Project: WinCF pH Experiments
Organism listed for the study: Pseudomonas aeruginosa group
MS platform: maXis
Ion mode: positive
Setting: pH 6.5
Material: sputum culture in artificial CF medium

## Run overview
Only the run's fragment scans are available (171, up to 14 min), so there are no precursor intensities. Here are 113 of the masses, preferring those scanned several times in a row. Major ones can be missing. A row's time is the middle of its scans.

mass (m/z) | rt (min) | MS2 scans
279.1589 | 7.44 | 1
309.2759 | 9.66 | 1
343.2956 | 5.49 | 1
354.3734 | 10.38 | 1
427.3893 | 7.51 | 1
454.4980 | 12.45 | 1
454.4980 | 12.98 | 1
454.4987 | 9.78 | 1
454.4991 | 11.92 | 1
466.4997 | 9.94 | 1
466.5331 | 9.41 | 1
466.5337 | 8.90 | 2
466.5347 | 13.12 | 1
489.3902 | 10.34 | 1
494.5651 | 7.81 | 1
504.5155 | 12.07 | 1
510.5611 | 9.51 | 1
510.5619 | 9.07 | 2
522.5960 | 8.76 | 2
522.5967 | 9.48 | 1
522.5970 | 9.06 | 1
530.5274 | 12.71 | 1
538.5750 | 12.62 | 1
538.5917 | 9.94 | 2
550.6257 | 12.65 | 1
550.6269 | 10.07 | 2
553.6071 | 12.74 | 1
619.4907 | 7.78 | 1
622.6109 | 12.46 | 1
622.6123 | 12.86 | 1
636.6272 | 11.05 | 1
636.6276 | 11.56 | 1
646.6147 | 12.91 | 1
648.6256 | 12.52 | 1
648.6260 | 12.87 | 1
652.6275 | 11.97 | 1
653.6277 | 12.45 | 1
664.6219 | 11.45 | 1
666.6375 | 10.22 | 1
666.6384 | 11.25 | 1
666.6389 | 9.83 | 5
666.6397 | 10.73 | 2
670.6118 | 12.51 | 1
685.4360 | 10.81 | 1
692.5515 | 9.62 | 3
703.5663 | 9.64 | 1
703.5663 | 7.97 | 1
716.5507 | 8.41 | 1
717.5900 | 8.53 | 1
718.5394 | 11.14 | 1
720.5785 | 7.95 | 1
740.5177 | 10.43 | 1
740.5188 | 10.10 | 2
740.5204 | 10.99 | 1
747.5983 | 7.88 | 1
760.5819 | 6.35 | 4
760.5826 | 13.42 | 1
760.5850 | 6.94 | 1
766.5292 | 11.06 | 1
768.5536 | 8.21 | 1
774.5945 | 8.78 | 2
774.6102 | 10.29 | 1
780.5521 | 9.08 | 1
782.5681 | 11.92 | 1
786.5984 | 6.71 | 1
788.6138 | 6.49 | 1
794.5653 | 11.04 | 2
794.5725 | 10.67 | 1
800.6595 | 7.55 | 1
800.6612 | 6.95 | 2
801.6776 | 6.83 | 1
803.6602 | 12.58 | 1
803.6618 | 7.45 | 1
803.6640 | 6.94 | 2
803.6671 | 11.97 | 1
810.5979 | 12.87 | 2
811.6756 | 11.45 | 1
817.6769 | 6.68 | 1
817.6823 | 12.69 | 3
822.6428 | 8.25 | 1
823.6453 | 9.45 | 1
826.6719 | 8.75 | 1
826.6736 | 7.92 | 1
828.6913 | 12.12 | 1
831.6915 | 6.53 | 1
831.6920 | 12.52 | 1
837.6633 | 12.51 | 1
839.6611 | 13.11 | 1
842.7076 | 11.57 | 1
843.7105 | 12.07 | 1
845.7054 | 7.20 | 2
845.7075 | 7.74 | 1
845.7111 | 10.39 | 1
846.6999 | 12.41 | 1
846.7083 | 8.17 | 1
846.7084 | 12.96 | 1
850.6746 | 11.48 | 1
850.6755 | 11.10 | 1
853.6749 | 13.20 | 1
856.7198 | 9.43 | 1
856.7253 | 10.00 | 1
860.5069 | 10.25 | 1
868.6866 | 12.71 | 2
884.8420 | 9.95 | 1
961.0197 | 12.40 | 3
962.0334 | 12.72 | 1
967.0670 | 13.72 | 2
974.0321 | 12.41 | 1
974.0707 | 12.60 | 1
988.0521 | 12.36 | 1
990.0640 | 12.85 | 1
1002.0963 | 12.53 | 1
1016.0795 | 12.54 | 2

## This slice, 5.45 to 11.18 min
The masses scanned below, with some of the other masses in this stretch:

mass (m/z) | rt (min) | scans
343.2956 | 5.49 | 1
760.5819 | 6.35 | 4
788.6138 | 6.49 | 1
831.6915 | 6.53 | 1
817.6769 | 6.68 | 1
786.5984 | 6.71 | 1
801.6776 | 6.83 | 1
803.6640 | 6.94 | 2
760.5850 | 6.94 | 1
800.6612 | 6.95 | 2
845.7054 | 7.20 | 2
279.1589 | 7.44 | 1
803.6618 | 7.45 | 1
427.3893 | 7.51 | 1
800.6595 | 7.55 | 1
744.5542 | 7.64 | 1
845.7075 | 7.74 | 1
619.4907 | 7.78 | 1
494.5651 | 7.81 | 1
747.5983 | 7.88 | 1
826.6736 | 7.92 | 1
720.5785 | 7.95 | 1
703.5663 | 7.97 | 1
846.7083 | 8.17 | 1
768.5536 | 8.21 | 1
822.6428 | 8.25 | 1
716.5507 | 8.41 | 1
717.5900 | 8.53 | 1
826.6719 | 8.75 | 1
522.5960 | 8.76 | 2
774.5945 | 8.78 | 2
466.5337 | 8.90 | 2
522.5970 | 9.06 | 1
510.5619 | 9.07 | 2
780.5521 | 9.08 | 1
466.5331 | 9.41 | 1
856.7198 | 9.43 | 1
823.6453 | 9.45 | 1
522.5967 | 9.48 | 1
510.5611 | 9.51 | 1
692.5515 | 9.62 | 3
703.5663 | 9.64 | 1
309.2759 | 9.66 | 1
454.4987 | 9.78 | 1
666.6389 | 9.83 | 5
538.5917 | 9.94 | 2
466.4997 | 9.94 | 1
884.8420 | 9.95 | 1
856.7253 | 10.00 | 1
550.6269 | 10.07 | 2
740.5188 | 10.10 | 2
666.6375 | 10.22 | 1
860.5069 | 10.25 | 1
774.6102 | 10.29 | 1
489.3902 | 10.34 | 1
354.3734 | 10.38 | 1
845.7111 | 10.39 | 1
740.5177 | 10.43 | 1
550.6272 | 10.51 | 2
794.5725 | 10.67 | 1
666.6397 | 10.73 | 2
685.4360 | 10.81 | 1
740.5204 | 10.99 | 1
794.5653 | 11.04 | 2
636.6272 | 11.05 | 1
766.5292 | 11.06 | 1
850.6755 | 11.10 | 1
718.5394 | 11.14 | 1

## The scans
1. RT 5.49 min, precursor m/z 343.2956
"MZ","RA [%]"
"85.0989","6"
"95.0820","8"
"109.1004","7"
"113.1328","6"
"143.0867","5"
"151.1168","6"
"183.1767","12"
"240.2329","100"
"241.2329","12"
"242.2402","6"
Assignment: The ion is C19H39N2O3+. Likely class: Carboxylic acids and derivatives.
Assigned peaks: 240.2329 = C15H30NO+ | 113.1328 = C8H17+ | 109.1004 = C8H13+

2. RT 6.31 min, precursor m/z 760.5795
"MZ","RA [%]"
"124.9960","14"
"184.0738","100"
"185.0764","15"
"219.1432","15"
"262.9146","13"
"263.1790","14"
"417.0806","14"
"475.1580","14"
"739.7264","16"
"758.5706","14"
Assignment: The ion is C42H83NO8P+. A better scan would help confirm this.

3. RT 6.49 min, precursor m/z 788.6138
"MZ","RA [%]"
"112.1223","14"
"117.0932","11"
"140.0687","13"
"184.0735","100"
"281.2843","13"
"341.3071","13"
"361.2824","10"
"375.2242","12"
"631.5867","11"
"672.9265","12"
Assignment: phosphatidylcholine; PC 36:1; C44H86NO8P; [M+H]+.
Assigned peaks: 341.3071 = C24H39N+• | 281.2843 = C19H37O+

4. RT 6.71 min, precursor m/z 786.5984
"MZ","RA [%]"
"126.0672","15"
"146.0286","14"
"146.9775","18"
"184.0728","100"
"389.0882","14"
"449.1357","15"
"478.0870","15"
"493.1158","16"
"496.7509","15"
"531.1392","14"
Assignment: Ion formula probably C44H85NO8P+.

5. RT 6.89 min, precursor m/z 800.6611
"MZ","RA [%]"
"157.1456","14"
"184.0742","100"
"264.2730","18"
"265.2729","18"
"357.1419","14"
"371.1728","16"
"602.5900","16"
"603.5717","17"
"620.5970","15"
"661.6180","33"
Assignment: Neutral losses: C6H12O6 to 620.5970. No formula scored well. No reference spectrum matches.

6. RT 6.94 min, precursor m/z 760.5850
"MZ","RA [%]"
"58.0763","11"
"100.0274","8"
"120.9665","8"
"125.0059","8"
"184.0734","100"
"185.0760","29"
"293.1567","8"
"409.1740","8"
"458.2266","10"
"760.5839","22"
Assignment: Probably PC 34:1, C42H82NO8P, as [M+H]+.

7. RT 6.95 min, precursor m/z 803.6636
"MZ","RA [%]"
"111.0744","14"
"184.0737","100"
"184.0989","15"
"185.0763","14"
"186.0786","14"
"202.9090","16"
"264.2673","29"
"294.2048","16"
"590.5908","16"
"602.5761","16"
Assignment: Ion formula probably C45H92N2O7P+.
Assigned peaks: 294.2048 = C17H28NO3+ | 264.2673 = C18H34N+ | 184.0989 = C12H12N2+•

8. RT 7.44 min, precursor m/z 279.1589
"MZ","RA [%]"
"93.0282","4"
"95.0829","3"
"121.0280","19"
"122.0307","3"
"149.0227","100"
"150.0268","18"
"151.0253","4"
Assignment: Ion C16H23O4+, likely [M+H]+ of C16H22O4; structure open. Likely class: Benzene and substituted derivatives.
Assigned peaks: 149.0227 = C8H5O3+ | 121.0280 = C7H5O2+
Possible structures for C16H22O4 [M+H]+ (probability): Dibutyl phthalate, CCCCOC(=O)c1ccccc1C(=O)OCCCC (0.07) | Diisobutyl phthalate, CC(C)COC(=O)c1ccccc1C(=O)OCC(C)C (0.06) | something else (0.87)

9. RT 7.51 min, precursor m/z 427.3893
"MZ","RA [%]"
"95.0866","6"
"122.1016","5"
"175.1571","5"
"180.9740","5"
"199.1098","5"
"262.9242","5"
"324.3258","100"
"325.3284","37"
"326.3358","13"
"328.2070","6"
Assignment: Ion C25H51N2O3+, likely [M+H]+ of C25H50N2O3; structure open.
Assigned peaks: 324.3258 = C21H42NO+
Possible structures for C25H50N2O3 [M+H]+ (probability): carboxymethyl-dimethyl-[3-(octadecanoylamino)propyl]azanium, CCCCCCCCCCCCCCCCCC(=O)NCCC[N+](C)(C)CC(=O)[O-] (0.38) | CC(C)CCCCCCCCCCCCCCC(=O)NCCC[N+](C)(C)CC(=O)[O-] (0.05) | something else (0.57)

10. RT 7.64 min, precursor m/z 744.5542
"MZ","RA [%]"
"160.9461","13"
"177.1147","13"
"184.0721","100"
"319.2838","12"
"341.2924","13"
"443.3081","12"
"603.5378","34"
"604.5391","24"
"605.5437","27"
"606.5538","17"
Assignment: Ion formula probably C41H79NO8P+. Likely class: Glycerophospholipids.
Assigned peaks: 604.5391 = C35H75NO4P+ | 603.5378 = C39H71O4+ | 319.2838 = C18H39O4+

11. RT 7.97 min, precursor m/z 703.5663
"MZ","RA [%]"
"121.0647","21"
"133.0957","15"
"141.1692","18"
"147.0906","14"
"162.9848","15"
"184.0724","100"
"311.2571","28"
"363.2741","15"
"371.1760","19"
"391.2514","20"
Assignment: No formula scored well. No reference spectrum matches.

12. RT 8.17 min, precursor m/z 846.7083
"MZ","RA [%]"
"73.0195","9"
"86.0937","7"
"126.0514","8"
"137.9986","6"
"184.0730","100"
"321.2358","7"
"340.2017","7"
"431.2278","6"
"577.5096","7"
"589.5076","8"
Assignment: Ion formula probably C48H98N2O7P+. What was isolated is the M+1 isotope of that ion.

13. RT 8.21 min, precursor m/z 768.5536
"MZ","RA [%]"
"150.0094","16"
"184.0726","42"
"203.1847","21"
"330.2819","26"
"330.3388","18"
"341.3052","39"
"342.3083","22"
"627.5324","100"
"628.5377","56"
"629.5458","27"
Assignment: The ion is C43H79NO8P+. Likely class: Glycerophospholipids.
Assigned peaks: 629.5458 = C41H73O4+ | 627.5324 = C41H71O4+ | 341.3052 = C21H41O3+

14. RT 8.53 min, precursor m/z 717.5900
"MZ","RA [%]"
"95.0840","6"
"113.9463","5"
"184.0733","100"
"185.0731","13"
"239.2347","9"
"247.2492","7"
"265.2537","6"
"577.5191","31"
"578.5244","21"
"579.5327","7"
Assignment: [M+H]+ of SM 35:1;O2, C40H81N2O6P (rule-based lipid annotation). Sum composition; the individual chains are not resolved.
Assigned peaks: 578.5244 = C33H73NO4P+ | 265.2537 = C18H33O+

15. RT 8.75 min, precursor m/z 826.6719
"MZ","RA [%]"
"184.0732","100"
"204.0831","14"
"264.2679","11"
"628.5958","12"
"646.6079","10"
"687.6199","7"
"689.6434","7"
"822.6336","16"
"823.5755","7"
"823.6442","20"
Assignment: Level 3: PC O-40:3 | C48H92NO7P | [M+H]+.
Assigned peaks: 689.6434 = C45H85O4+ | 264.2679 = C18H34N+

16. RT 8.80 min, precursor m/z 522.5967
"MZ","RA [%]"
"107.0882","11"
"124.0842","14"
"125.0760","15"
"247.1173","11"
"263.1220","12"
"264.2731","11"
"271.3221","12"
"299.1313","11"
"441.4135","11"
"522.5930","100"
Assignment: Ion formula probably C36H76N+. Much of the strong signal is not assigned to this ion.

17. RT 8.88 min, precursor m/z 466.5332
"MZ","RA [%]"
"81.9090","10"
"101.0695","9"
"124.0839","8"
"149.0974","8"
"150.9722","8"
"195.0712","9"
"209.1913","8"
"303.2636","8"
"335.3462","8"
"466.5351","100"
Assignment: Ion formula probably C32H68N+. A better scan would help confirm this.

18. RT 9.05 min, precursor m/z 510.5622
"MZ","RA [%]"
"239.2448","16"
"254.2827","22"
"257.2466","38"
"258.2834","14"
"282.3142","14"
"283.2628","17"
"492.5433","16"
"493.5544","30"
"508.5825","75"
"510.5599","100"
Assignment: Ion formula probably C34H72NO+. A better scan would help confirm this. Much of the strong signal is not assigned to this ion.

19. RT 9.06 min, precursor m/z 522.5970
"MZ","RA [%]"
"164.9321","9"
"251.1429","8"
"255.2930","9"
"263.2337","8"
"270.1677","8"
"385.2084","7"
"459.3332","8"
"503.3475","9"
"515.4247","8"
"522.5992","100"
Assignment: Ion formula probably C36H76N+.

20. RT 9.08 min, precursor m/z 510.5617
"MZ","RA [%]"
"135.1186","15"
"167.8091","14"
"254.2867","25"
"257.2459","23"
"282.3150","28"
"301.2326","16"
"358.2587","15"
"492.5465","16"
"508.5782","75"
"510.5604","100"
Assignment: Ion formula probably C34H72NO+. A better scan would help confirm this. Much of the strong signal is not assigned to this ion.

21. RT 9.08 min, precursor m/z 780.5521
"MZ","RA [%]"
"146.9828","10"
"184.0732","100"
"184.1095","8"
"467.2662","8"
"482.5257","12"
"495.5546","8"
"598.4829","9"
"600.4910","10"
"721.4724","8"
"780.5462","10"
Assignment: Ion C44H79NO8P+, likely [M+H]+ of C44H78NO8P; structure open. Likely class: Glycerophospholipids.
Assigned peaks: 780.5462 = C44H79NO8P+ precursor | 482.5257 = C32H68NO+ | 184.1095 = C6H19NO3P+

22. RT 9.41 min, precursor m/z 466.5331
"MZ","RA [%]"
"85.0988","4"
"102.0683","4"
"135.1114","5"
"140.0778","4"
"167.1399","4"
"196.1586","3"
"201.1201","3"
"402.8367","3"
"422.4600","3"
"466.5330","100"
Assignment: Ion formula probably C32H68N+. A better scan would help confirm this.

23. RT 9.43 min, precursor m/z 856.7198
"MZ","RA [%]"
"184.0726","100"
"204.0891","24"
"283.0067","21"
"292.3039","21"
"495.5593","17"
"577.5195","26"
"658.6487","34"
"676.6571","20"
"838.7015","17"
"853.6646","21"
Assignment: Ion formula probably C50H99NO7P+. A better scan would help confirm this.

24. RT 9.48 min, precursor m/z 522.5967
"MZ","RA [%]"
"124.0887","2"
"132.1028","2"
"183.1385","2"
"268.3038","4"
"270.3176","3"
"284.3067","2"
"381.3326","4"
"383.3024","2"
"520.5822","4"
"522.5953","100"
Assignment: Ion formula probably C36H76N+.

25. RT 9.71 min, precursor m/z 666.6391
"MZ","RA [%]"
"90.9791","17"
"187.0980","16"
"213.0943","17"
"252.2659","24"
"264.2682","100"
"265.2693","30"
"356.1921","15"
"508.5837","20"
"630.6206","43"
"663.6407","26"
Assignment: Tentatively the lipid Cer 42:1;O3 (C42H83NO4, [M+H]+). Much of the strong signal is not assigned to this ion.

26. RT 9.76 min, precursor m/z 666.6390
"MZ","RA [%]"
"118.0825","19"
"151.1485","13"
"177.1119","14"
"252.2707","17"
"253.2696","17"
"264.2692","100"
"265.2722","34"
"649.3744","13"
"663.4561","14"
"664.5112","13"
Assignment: Probably Cer 42:1;O3, C42H83NO4, as [M+H]+. Much of the strong signal is not assigned to this ion.

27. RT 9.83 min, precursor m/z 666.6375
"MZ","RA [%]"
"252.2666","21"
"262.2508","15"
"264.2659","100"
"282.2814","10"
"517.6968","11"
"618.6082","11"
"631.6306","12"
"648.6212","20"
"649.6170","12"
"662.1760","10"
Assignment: Ion formula probably C42H84NO4+. A better scan would help confirm this.

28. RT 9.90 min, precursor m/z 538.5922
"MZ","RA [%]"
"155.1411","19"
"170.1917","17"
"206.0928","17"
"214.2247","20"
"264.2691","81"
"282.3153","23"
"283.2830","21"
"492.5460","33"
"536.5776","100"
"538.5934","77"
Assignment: Ion formula probably C36H76NO+.

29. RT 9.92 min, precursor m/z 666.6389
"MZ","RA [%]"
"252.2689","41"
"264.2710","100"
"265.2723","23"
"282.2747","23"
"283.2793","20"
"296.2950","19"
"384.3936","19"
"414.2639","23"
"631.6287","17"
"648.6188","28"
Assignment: Ion formula probably C42H84NO4+. Much of the strong signal is not assigned to this ion.

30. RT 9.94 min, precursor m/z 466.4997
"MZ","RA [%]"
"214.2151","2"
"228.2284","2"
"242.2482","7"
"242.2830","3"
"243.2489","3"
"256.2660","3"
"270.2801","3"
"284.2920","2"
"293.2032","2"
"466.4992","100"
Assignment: Ion formula probably C31H64NO+. A better scan would help confirm this.

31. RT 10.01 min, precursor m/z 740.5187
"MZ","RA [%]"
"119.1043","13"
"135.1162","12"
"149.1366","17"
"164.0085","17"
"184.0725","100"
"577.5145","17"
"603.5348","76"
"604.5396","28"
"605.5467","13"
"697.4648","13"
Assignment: Ion formula probably C41H75NO8P+.
Assigned peaks: 697.4648 = C38H68NO8P+• | 605.5467 = C39H73O4+ | 603.5348 = C39H71O4+ | 577.5145 = C37H69O4+ | 135.1162 = C10H15+

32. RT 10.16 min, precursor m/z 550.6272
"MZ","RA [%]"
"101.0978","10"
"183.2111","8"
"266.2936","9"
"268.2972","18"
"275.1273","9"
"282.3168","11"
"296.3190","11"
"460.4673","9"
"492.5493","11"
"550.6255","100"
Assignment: Ion formula probably C38H80N+.

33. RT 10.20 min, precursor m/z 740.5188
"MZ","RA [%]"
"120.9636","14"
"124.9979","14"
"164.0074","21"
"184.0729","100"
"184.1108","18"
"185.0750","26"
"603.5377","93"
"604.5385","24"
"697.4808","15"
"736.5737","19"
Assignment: Ion formula probably C41H75NO8P+.
Assigned peaks: 697.4808 = C39H70O8P+ | 603.5377 = C39H71O4+ | 184.1108 = C13H14N+

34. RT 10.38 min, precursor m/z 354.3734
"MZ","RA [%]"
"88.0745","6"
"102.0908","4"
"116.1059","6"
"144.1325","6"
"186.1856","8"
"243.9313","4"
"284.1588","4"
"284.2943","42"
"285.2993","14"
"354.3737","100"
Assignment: Ion C23H48NO+, likely [M+H]+ of C23H47NO; structure open. Likely class: Fatty Acyls.
Assigned peaks: 354.3737 = C23H48NO+ precursor | 284.2943 = C18H38NO+ | 186.1856 = C11H24NO+ | 116.1059 = C6H14NO+ | 102.0908 = C5H12NO+ | 88.0745 = C4H10NO+

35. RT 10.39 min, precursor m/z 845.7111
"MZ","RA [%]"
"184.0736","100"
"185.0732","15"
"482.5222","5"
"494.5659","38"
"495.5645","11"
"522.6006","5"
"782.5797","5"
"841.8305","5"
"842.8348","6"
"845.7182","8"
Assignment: Ion formula probably C48H98N2O7P+. Likely class: Glycerophospholipids.
Assigned peaks: 845.7182 = C48H98N2O7P+ precursor | 494.5659 = C34H72N+

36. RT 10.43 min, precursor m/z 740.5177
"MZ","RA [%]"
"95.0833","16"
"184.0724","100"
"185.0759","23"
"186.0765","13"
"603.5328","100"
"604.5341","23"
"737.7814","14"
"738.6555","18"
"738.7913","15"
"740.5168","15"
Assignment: Ion formula probably C41H75NO8P+.
Assigned peaks: 740.5168 = C41H75NO8P+ precursor | 603.5328 = C39H71O4+

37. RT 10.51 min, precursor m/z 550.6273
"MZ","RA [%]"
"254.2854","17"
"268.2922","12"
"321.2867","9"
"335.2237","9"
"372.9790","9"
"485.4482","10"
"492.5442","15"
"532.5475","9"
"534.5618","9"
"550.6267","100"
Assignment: Ion formula probably C38H80N+.

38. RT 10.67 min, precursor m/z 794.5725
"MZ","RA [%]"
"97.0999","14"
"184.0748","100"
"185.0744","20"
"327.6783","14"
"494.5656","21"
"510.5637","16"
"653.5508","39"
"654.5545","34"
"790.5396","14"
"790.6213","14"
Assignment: Ion formula probably C45H81NO8P+.
Assigned peaks: 654.5545 = C39H77NO4P+ | 653.5508 = C43H73O4+ | 510.5637 = C34H72NO+ | 494.5656 = C34H72N+

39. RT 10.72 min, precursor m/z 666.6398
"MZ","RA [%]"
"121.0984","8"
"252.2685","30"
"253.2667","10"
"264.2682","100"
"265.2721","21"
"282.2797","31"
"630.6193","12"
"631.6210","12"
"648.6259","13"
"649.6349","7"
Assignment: Ion C42H84NO4+, likely [M+H]+ of C42H83NO4; structure open. Likely class: Organooxygen compounds.
Assigned peaks: 648.6259 = C42H82NO3+ | 630.6193 = C42H80NO2+ | 282.2797 = C18H36NO+ | 264.2682 = C18H34N+ | 252.2685 = C17H34N+

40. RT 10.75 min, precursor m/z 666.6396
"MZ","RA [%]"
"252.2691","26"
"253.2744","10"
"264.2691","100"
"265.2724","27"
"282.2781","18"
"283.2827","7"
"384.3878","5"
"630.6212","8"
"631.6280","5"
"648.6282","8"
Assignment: Ion C42H84NO4+, likely [M+H]+ of C42H83NO4; structure open.
Assigned peaks: 648.6282 = C42H82NO3+ | 630.6212 = C42H80NO2+ | 282.2781 = C18H36NO+ | 264.2691 = C18H34N+ | 252.2691 = C17H34N+

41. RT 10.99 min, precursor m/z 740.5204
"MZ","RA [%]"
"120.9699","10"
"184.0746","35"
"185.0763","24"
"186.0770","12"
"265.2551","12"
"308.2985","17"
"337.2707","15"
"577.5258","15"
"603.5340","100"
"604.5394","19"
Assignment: Ion formula probably C41H75NO8P+. Likely class: Glycerophospholipids.
Assigned peaks: 603.5340 = C39H71O4+

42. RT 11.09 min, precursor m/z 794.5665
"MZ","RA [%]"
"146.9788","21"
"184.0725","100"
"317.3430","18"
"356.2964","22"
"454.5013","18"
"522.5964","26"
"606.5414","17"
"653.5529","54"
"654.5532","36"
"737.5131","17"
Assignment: Ion formula probably C45H81NO8P+.
Assigned peaks: 737.5131 = C42H74O8P+ | 653.5529 = C43H73O4+ | 606.5414 = C38H72NO4+ | 522.5964 = C36H76N+ | 356.2964 = C24H38NO+

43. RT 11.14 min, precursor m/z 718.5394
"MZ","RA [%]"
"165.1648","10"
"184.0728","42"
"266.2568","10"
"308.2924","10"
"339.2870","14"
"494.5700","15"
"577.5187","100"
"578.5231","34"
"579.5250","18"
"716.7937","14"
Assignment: The ion is C39H77NO8P+. Likely class: Glycerophospholipids.
Assigned peaks: 577.5187 = C37H69O4+ | 339.2870 = C21H39O3+ | 308.2924 = C20H38NO+

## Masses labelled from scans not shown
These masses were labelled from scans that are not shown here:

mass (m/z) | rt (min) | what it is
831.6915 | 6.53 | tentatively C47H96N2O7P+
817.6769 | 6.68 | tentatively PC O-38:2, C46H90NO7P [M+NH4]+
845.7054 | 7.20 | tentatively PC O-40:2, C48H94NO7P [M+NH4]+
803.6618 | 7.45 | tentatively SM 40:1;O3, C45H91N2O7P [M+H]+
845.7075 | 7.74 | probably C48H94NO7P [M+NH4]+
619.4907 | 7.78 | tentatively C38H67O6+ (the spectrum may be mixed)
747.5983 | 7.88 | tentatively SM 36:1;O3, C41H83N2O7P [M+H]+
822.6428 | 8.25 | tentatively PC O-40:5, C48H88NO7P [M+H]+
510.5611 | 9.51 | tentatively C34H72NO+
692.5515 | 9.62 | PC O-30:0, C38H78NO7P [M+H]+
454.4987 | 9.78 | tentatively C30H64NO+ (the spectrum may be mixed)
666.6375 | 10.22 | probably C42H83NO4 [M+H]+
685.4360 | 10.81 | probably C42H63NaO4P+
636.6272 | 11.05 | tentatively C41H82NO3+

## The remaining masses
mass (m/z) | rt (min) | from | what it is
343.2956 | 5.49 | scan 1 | C19H39N2O3+
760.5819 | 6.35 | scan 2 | probably C42H83NO8P+
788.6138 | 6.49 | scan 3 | PC 36:1, C44H86NO8P [M+H]+
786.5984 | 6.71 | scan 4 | tentatively C44H85NO8P+
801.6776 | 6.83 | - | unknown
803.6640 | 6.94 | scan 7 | tentatively C45H92N2O7P+
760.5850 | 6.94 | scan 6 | likely PC 34:1, C42H82NO8P [M+H]+
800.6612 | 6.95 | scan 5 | unknown
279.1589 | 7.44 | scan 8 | probably C16H22O4 [M+H]+
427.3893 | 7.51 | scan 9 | probably C25H50N2O3 [M+H]+
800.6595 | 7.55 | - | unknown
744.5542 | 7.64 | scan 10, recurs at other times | tentatively C41H79NO8P+ (perhaps background, or a peak's tail)
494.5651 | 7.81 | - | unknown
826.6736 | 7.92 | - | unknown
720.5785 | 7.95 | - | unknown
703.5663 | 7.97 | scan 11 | unknown
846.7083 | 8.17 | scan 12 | perhaps an isotope peak of C48H98N2O7P+
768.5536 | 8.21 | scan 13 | C43H79NO8P+
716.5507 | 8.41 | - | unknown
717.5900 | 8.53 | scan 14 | SM 35:1;O2, C40H81N2O6P [M+H]+
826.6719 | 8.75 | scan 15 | PC O-40:3, C48H92NO7P [M+H]+
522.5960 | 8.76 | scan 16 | tentatively C36H76N+ (the spectrum may be mixed)
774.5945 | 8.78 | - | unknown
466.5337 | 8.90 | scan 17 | tentatively C32H68N+
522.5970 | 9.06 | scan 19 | tentatively C36H76N+
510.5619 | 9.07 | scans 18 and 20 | tentatively C34H72NO+ (the spectrum may be mixed)
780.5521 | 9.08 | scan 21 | probably C44H78NO8P [M+H]+
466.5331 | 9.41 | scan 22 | tentatively C32H68N+
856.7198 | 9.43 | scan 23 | tentatively C50H99NO7P+
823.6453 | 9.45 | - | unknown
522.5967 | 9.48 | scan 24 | tentatively C36H76N+
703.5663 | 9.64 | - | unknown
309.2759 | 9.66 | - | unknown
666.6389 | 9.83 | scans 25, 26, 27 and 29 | likely Cer 42:1;O3, C42H83NO4 [M+H]+ (the spectrum may be mixed)
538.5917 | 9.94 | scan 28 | tentatively C36H76NO+
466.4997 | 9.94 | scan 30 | tentatively C31H64NO+
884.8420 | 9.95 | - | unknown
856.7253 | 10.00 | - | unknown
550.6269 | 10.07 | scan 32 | tentatively C38H80N+
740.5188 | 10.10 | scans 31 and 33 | tentatively C41H75NO8P+
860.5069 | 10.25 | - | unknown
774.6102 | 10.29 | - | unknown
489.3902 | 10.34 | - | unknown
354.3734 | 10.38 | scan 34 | probably C23H47NO [M+H]+
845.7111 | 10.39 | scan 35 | tentatively C48H98N2O7P+
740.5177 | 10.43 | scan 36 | tentatively C41H75NO8P+
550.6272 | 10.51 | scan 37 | tentatively C38H80N+
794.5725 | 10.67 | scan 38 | tentatively C45H81NO8P+
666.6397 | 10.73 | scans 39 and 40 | probably C42H83NO4 [M+H]+
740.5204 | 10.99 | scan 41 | tentatively C41H75NO8P+
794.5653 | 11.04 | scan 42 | tentatively C45H81NO8P+
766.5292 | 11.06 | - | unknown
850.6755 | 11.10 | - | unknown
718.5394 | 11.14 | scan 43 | C39H77NO8P+